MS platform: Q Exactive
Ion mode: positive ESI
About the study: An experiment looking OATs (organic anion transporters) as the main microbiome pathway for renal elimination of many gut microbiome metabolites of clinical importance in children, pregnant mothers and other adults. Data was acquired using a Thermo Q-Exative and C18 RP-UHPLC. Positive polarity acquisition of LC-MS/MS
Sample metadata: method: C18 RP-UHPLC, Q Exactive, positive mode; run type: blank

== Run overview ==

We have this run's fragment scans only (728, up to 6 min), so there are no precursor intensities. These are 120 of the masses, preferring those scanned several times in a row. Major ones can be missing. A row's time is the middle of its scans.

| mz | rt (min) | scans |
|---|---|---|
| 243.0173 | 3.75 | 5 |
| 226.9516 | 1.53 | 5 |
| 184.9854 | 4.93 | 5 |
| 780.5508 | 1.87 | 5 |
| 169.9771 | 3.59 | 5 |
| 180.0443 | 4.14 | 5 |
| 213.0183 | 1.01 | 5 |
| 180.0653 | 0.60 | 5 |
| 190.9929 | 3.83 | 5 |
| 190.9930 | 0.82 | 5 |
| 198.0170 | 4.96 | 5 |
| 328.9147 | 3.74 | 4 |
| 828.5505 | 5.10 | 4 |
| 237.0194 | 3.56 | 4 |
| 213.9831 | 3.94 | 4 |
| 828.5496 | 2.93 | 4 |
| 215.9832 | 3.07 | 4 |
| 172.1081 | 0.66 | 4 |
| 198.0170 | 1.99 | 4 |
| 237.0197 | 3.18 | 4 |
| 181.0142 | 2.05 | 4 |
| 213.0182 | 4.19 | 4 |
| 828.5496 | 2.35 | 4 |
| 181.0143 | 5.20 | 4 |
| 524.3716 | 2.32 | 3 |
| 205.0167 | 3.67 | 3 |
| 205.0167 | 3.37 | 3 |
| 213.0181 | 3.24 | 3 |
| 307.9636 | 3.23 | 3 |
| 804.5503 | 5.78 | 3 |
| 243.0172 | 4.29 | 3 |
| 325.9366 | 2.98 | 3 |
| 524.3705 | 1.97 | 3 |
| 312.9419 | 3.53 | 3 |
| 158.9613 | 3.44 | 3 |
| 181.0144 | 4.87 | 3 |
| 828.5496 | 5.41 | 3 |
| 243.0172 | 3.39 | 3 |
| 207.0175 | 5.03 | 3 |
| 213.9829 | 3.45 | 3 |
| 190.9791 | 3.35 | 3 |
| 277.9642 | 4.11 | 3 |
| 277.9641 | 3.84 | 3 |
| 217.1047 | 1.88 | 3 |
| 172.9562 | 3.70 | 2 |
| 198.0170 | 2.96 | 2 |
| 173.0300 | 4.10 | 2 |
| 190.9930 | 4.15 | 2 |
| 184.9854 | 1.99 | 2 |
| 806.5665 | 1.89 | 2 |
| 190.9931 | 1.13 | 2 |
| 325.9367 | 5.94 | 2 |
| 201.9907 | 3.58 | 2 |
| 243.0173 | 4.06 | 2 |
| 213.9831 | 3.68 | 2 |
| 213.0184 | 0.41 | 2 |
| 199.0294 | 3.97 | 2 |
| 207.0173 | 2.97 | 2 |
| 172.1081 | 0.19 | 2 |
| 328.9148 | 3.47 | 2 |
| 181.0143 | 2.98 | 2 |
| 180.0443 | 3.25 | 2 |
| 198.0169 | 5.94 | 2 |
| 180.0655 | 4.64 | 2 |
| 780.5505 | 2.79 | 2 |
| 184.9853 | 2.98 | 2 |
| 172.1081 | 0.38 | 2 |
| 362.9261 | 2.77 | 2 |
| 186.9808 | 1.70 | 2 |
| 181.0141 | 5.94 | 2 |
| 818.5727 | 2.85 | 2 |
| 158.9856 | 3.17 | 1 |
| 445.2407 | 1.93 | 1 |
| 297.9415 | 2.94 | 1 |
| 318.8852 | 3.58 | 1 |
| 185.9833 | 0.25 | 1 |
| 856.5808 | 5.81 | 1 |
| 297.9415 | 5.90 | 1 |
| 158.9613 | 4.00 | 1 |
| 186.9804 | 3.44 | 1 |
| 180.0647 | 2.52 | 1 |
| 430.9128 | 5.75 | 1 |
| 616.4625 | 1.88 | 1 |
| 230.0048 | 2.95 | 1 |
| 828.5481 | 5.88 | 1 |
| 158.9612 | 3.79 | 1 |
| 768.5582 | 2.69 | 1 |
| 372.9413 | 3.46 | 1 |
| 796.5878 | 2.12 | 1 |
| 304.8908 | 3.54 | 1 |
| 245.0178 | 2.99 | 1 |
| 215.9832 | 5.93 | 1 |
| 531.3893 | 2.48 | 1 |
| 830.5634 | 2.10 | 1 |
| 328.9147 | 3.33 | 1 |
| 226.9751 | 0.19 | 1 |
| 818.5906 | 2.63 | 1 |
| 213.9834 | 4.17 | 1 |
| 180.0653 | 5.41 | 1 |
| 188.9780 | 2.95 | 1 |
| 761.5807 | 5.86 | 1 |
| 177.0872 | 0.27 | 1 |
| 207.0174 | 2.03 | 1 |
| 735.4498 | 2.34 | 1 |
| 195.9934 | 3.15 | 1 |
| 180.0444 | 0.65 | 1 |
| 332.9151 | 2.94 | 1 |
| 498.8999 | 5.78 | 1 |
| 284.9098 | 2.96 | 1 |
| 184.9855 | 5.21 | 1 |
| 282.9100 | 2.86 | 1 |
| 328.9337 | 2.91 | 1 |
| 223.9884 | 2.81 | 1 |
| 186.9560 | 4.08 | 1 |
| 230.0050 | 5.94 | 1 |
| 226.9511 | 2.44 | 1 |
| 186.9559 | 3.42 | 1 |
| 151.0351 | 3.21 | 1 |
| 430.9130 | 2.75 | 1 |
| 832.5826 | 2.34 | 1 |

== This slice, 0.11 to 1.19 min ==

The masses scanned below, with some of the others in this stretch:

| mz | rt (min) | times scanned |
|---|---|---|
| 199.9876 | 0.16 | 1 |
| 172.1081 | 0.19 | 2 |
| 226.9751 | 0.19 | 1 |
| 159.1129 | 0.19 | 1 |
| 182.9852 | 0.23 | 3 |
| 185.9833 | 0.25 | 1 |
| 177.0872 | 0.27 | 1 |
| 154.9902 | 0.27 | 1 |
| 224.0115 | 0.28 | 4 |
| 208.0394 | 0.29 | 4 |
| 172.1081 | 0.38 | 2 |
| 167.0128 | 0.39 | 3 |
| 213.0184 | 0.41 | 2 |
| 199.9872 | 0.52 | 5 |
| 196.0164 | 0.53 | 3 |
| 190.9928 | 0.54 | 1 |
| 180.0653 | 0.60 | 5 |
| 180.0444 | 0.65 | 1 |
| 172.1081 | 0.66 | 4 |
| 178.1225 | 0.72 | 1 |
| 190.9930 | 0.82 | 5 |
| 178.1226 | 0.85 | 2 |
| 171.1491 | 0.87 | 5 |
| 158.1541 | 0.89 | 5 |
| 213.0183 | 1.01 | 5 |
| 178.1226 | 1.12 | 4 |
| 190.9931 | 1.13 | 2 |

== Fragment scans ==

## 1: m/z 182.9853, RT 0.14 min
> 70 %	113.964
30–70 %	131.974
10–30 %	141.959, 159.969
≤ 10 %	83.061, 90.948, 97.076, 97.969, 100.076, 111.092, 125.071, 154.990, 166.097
Likely inorganic or metal-containing ion.

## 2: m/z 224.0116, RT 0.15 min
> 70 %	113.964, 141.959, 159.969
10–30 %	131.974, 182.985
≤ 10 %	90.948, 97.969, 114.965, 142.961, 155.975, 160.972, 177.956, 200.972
Likely inorganic or metal-containing ion.

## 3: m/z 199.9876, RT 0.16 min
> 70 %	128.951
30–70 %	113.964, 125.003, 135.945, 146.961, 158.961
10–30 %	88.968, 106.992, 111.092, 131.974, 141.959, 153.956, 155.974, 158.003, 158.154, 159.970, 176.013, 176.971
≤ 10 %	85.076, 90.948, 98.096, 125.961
Likely inorganic or metal-containing ion.

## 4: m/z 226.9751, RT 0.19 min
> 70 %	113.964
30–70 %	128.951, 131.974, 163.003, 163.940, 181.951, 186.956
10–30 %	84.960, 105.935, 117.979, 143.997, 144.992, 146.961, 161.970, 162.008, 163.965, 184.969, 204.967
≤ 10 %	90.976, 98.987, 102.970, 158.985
Tentative composition C6H6ClN2NaO2P+.

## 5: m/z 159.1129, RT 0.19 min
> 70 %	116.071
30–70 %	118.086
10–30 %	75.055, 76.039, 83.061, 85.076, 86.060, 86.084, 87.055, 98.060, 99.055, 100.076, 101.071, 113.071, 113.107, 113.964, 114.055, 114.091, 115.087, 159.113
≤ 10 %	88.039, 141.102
Composition C7H15N2O2+; not identified further.
Peak assignments:
  75.055 C2H7N2O+ (loss of C5H8O)
  76.039 C2H6NO2+ (loss of C5H9N)
  83.061 C4H7N2+ (loss of C3H8O2)
  85.076 C4H9N2+ (loss of C3H6O2)
  86.060 C4H8NO+ (loss of C3H7NO)
  87.055 C3H7N2O+ (loss of C4H8O)
  88.039 C3H6NO2+ (loss of C4H9N)
  98.060 C5H8NO+ (loss of C2H7NO)
  99.055 C4H7N2O+ (loss of C3H8O)
  100.076 C5H10NO+ (loss of C2H5NO)
  101.071 C4H9N2O+ (loss of C3H6O)
  113.071 C5H9N2O+ (loss of C2H6O)
  113.107 C6H13N2+ (loss of CH2O2)
  114.055 C5H8NO2+ (loss of C2H7N)
  114.091 C6H12NO+ (loss of CH3NO)
  115.087 C5H11N2O+ (loss of C2H4O)
  116.071 C5H10NO2+ (loss of C2H5N)
  118.086 C5H12NO2+ (loss of C2H3N)
  141.102 C7H13N2O+ (loss of H2O)
  159.113 precursor

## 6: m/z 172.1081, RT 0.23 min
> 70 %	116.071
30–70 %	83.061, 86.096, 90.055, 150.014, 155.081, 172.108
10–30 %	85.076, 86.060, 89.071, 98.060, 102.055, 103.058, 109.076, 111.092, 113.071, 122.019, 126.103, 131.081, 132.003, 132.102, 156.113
C7H14N3O2+; most likely C7H13N3O2 as [M+H]+. No structure assigned.
Peak assignments:
  83.061 C4H7N2+ (loss of C3H7NO2)
  85.076 C4H9N2+ (loss of C3H5NO2)
  86.060 C4H8NO+ (loss of C3H6N2O)
  86.096 C5H12N+ (loss of C2H2N2O2)
  89.071 C3H9N2O+ (loss of C4H5NO)
  90.055 C3H8NO2+ (loss of C4H6N2)
  98.060 C5H8NO+ (loss of C2H6N2O)
  102.055 C4H8NO2+ (loss of C3H6N2)
  109.076 C6H9N2+ (loss of CH5NO2)
  111.092 C6H11N2+ (loss of CH3NO2)
  113.071 C5H9N2O+ (loss of C2H5NO)
  116.071 C5H10NO2+ (loss of C2H4N2)
  126.103 C6H12N3+ (loss of CH2O2)
  131.081 C5H11N2O2+ (loss of C2H3N)
  132.102 C6H14NO2+ (loss of CN2)
  155.081 C7H11N2O2+ (loss of NH3)
  172.108 precursor

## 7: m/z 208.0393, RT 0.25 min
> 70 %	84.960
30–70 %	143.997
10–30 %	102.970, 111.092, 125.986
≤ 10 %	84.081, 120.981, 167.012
Likely calcium adduct ion: CaC7H10N3O2+.

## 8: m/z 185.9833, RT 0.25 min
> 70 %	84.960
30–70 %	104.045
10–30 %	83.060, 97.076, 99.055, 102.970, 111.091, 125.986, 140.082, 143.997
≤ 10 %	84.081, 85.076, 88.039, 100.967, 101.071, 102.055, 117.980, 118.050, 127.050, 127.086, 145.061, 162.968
Likely inorganic or metal-containing ion. This scan alone may not settle the call.

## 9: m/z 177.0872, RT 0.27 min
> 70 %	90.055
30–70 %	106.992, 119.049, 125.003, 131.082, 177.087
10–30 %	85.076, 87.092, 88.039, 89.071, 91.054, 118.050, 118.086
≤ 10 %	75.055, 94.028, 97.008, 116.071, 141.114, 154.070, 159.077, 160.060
Composition C6H13N2O4+; not identified further.
Peak assignments:
  75.055 C2H7N2O+
  85.076 C4H9N2+ (loss of C2H4O4)
  87.092 C4H11N2+ (loss of C2H2O4)
  88.039 C3H6NO2+ (loss of C3H7NO2)
  89.071 C3H9N2O+ (loss of C3H4O3)
  90.055 C3H8NO2+ (loss of C3H5NO2)
  94.028 C5H4NO+
  116.071 C5H10NO2+ (loss of CH3NO2)
  118.050 C4H8NO3+ (loss of C2H5NO)
  118.086 C5H12NO2+ (loss of CHNO2)
  131.082 C5H11N2O2+ (loss of CH2O2)
  159.077 C6H11N2O3+ (loss of H2O)
  160.060 C6H10NO4+ (loss of NH3)
  177.087 precursor

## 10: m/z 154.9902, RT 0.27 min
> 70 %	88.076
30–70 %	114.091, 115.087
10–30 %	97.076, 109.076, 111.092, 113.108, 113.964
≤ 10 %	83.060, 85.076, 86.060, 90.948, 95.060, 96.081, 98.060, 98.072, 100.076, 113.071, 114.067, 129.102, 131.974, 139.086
Likely iron adduct ion: FeC4H7N2O+. This scan alone may not settle the call.

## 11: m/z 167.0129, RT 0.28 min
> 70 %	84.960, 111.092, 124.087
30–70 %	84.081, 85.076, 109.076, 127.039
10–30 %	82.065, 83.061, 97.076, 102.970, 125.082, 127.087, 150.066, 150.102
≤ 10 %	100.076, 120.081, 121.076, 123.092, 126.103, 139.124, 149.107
Likely calcium adduct ion: CaC5H7N2O2+. This scan alone may not settle the call.

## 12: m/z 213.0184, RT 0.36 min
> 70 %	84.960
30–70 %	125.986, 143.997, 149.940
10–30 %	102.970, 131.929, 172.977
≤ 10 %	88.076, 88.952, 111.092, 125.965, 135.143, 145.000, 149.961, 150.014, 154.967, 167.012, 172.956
Likely inorganic or metal-containing ion.

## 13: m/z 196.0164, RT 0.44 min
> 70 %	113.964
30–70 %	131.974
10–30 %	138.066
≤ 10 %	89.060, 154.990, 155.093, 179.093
Likely iron adduct ion: FeC6H10N3O+.

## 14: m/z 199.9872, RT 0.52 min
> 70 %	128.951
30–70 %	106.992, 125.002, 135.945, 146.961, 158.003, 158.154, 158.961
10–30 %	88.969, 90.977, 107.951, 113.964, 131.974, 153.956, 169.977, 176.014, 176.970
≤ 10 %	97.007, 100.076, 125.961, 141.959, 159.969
Likely iron adduct ion: FeC5H8N2O3+.

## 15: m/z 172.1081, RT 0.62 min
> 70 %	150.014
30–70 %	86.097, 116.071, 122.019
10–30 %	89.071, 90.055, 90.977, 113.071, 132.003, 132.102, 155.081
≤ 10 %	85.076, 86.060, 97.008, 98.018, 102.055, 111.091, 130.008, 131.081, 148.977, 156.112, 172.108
Tentative composition C7H14N3O2+.
Peak assignments:
  85.076 C4H9N2+ (loss of C3H5NO2)
  86.060 C4H8NO+ (loss of C3H6N2O)
  86.097 C5H12N+ (loss of C2H2N2O2)
  89.071 C3H9N2O+ (loss of C4H5NO)
  90.055 C3H8NO2+ (loss of C4H6N2)
  102.055 C4H8NO2+ (loss of C3H6N2)
  111.091 C6H11N2+ (loss of CH3NO2)
  113.071 C5H9N2O+ (loss of C2H5NO)
  116.071 C5H10NO2+ (loss of C2H4N2)
  131.081 C5H11N2O2+ (loss of C2H3N)
  132.102 C6H14NO2+ (loss of CN2)
  155.081 C7H11N2O2+ (loss of NH3)
  172.108 precursor

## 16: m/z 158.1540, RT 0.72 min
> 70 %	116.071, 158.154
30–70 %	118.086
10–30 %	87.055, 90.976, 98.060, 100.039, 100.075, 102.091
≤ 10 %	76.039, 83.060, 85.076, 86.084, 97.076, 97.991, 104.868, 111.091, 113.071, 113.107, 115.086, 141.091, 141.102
Tentative composition C9H20NO+. Some main peaks are unassigned, so the spectrum may be mixed.

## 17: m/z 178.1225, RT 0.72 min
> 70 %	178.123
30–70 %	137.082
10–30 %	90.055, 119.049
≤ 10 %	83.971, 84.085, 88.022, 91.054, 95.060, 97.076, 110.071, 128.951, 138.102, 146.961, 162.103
Composition C11H16NO+; not identified further.

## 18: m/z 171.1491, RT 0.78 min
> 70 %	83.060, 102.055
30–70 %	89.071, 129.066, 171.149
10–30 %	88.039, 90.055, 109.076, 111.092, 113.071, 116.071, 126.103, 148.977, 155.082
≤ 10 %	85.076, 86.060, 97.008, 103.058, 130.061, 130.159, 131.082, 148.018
Tentative composition C9H19N2O+. This spectrum alone may not be enough to confirm it. Some main peaks are unassigned, so the spectrum may be mixed.

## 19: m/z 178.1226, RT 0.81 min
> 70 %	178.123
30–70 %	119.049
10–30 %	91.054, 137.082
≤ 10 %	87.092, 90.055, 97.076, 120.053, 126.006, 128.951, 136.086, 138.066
Composition C11H16NO+; not identified further.
Peak assignments:
  91.054 C7H7+ (loss of C4H9NO)
  119.049 C8H7O+ (loss of C3H9N)
  178.123 precursor

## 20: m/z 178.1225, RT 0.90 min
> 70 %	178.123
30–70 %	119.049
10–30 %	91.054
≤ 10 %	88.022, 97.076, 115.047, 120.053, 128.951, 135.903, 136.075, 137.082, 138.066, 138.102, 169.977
Composition C11H16NO+; not identified further.
Peak assignments:
  91.054 C7H7+ (loss of C4H9NO)
  119.049 C8H7O+ (loss of C3H9N)
  136.075 C8H10NO+ (loss of C3H6)
  178.123 precursor

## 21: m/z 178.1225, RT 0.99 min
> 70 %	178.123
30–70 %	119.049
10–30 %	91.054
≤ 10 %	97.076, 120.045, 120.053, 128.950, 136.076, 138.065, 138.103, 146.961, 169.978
Composition C11H16NO+; not identified further.
Peak assignments:
  91.054 C7H7+ (loss of C4H9NO)
  119.049 C8H7O+ (loss of C3H9N)
  178.123 precursor

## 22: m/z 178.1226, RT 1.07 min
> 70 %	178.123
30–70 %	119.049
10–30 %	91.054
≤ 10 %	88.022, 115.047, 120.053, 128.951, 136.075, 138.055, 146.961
Composition C11H16NO+; not identified further.
Peak assignments:
  91.054 C7H7+ (loss of C4H9NO)
  119.049 C8H7O+ (loss of C3H9N)
  136.075 C8H10NO+ (loss of C3H6)
  178.123 precursor

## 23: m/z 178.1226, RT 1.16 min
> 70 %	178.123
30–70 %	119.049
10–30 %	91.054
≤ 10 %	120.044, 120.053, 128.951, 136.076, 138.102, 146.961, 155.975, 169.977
Composition C11H16NO+; not identified further.
Peak assignments:
  91.054 C7H7+ (loss of C4H9NO)
  119.049 C8H7O+ (loss of C3H9N)
  120.044 C7H6NO+ (loss of C4H10)
  178.123 precursor

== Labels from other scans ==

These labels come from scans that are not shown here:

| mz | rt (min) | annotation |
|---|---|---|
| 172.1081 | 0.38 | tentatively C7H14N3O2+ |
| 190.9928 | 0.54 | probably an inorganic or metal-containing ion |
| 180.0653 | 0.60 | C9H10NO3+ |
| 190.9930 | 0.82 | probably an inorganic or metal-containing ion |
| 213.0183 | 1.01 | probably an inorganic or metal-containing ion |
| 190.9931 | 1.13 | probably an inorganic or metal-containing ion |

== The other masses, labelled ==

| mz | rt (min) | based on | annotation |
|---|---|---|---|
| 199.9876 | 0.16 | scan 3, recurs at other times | probably an inorganic or metal-containing ion (perhaps background, or a peak's tail) |
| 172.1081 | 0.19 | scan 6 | probably C7H13N3O2 [M+H]+ |
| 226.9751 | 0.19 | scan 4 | tentatively C6H6ClN2NaO2P+ |
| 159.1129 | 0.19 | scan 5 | C7H15N2O2+ |
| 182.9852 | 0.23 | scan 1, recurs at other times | probably an inorganic or metal-containing ion (perhaps background, or a peak's tail) |
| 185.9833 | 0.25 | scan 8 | probably an inorganic or metal-containing ion |
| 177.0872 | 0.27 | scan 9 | C6H13N2O4+ |
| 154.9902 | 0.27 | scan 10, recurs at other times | probably an iron adduct ion (perhaps background, or a peak's tail) |
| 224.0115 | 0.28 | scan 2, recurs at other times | probably an inorganic or metal-containing ion (perhaps background, or a peak's tail) |
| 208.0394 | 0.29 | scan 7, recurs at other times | probably a calcium adduct ion (perhaps background, or a peak's tail) |
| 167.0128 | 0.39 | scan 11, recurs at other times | probably a calcium adduct ion (perhaps background, or a peak's tail) |
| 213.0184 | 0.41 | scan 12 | probably an inorganic or metal-containing ion |
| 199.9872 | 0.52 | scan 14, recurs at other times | probably an iron adduct ion (perhaps background, or a peak's tail) |
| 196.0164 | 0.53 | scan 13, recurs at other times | probably an iron adduct ion (perhaps background, or a peak's tail) |
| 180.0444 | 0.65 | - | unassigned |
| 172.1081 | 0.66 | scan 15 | tentatively C7H14N3O2+ |
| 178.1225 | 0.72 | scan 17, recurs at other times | probably C11H16NO+ (perhaps background, or a peak's tail) |
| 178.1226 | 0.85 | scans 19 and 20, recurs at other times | C11H16NO+ (perhaps background, or a peak's tail) |
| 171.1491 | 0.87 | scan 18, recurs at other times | tentatively C9H19N2O+ (the spectrum may be mixed) (perhaps background, or a peak's tail) |
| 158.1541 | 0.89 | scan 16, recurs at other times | tentatively C9H20NO+ (the spectrum may be mixed) (perhaps background, or a peak's tail) |
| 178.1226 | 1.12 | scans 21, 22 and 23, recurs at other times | C11H16NO+ (perhaps background, or a peak's tail) |